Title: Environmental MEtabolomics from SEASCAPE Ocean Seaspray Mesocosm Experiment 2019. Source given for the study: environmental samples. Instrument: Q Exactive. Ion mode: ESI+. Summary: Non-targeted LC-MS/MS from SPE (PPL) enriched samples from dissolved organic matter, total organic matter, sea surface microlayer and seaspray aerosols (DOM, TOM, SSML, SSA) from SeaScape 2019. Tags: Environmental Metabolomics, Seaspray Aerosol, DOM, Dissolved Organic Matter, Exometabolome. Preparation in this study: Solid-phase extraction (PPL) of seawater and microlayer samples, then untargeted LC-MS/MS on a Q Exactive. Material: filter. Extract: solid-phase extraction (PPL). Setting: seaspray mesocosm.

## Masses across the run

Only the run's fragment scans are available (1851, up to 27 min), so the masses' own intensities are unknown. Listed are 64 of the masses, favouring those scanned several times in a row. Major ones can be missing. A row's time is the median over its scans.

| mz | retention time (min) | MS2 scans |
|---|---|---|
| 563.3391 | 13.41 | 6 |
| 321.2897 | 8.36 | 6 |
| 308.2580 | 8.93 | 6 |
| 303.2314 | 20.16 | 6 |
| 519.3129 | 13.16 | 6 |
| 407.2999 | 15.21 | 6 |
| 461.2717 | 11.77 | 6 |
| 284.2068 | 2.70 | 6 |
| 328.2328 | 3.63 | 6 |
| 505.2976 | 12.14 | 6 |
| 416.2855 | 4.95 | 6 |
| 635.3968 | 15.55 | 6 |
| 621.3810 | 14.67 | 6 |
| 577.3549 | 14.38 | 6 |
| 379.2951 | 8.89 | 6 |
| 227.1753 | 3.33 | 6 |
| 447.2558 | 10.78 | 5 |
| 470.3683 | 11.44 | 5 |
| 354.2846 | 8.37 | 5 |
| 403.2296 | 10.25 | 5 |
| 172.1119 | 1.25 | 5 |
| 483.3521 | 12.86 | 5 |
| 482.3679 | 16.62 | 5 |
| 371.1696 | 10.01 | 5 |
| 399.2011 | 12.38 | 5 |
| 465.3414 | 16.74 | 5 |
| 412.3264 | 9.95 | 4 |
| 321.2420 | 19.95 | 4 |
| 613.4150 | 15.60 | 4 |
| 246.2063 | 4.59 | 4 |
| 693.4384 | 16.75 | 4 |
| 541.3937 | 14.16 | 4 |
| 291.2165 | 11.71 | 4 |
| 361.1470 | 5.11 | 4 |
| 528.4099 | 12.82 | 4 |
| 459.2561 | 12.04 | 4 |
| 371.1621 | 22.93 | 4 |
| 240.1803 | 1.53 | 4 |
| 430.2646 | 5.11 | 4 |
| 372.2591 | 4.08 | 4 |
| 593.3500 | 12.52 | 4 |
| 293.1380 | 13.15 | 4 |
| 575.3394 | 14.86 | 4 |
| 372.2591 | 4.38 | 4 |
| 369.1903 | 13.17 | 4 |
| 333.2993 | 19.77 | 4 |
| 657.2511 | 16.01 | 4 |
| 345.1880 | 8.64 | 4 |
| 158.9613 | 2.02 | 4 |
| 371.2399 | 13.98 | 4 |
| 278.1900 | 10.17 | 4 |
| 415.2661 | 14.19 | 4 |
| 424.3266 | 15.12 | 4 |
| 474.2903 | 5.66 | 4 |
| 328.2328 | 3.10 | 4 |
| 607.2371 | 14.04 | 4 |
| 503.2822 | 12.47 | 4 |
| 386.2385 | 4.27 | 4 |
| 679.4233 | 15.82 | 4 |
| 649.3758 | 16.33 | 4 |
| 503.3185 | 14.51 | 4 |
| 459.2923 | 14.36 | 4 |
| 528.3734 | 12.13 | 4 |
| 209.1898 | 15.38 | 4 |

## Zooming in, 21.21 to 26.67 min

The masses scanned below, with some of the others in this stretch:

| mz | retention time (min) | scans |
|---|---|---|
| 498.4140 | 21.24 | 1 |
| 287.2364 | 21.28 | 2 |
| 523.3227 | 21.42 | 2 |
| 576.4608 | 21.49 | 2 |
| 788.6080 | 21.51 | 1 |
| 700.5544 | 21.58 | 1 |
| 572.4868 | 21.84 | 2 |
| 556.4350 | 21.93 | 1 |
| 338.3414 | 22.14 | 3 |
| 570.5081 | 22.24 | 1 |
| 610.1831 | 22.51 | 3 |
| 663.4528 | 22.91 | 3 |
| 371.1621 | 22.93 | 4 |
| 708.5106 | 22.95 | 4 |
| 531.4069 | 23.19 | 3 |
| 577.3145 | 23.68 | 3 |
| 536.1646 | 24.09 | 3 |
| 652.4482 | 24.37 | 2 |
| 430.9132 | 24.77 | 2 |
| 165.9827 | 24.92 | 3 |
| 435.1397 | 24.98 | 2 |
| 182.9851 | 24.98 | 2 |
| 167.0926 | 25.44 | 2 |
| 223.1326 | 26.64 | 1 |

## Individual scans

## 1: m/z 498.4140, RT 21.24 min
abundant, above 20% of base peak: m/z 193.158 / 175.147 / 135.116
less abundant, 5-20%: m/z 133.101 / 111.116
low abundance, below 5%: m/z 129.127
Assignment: Best ion formula, uncertain: C29H56NO5+.

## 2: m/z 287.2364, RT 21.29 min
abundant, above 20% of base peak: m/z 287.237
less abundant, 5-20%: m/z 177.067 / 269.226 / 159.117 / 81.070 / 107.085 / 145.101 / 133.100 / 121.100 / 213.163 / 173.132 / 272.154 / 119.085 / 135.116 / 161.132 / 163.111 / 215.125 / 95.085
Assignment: Mass differences fit H2O to 269.226. The ion is C20H31O+.

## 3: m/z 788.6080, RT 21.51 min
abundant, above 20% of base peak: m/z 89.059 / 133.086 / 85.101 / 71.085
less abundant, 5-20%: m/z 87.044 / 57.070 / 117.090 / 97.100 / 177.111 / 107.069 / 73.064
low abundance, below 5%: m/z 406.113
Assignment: Likely formula C40H82O13 ([M+NH4]+, ion C40H86NO13+).

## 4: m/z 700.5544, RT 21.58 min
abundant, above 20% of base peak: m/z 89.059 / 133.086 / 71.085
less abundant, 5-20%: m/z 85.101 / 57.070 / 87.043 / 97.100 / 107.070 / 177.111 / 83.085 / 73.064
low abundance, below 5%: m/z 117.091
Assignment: Likely formula C36H74O11 ([M+NH4]+, ion C36H78NO11+). Class: Organooxygen compounds.
Ranked candidates for C36H74O11 [M+NH4]+: CCCCCCCCCCCCCCCCOCCOCCOCCOCCOCCOCCOCCOCCOCCOCCO, p=51%; not listed, p=49%

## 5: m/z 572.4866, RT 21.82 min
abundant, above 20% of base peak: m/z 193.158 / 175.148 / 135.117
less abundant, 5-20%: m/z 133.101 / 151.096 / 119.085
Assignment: Best ion formula, uncertain: C33H66NO6+. This ion alone may not settle the call.

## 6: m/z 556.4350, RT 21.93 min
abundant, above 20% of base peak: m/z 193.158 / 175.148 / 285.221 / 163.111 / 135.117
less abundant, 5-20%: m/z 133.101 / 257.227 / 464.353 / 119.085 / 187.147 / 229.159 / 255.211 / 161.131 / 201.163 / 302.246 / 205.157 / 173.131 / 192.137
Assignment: The ion is C35H58NO4+.

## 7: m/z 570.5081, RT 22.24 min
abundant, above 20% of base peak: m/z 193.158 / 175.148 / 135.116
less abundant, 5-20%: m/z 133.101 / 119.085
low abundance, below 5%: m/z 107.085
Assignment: Assigned product ions: 193.158 C13H21O+, 175.148 C13H19+, 135.116 C10H15+, 133.101 C10H13+. Level 4: C34H64O5 | [M+NH4]+.

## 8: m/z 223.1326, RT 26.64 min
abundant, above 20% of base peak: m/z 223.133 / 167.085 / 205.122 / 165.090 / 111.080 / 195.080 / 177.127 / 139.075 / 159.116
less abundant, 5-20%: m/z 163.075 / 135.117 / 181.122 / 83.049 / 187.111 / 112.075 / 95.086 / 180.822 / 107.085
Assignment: Mass differences fit H2O to 205.122, C2H2O to 181.122, CH2O2 to 177.127, CH2O2 + H2O to 159.116. The ion is C13H19O3+.
Ranked candidates for C13H18O3 [M+H]+: CC(=O)C=CC1=C(C)C(=O)C(O)CC1(C)C, p=17%; not listed, p=83%

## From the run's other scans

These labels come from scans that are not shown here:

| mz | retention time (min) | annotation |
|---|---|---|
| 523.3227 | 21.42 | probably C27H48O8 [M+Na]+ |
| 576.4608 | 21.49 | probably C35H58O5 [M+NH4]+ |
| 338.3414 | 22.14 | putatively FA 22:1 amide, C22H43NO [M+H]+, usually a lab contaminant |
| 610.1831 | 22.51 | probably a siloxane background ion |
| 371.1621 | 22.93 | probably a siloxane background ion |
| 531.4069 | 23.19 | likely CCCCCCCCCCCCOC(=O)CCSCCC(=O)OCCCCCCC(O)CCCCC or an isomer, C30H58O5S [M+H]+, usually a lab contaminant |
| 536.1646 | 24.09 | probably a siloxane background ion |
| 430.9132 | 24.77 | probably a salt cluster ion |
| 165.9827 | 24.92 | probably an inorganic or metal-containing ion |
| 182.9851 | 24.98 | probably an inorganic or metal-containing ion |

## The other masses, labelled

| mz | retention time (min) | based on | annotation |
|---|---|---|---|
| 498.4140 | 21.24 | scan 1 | tentatively C29H56NO5+ |
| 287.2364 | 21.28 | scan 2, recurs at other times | C20H31O+ (perhaps background, or a peak's tail) |
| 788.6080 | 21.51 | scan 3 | probably C40H82O13 [M+NH4]+ |
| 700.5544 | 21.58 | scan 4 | probably C36H74O11 [M+NH4]+ |
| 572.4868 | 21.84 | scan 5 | tentatively C33H66NO6+ |
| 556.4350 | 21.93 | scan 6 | C35H58NO4+ |
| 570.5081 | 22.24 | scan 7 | probably C34H64O5 [M+NH4]+ |
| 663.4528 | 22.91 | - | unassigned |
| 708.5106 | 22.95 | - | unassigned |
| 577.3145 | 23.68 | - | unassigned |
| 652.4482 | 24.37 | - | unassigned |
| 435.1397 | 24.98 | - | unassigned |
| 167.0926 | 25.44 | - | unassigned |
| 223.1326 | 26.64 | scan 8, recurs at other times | C13H19O3+ (perhaps background, or a peak's tail) |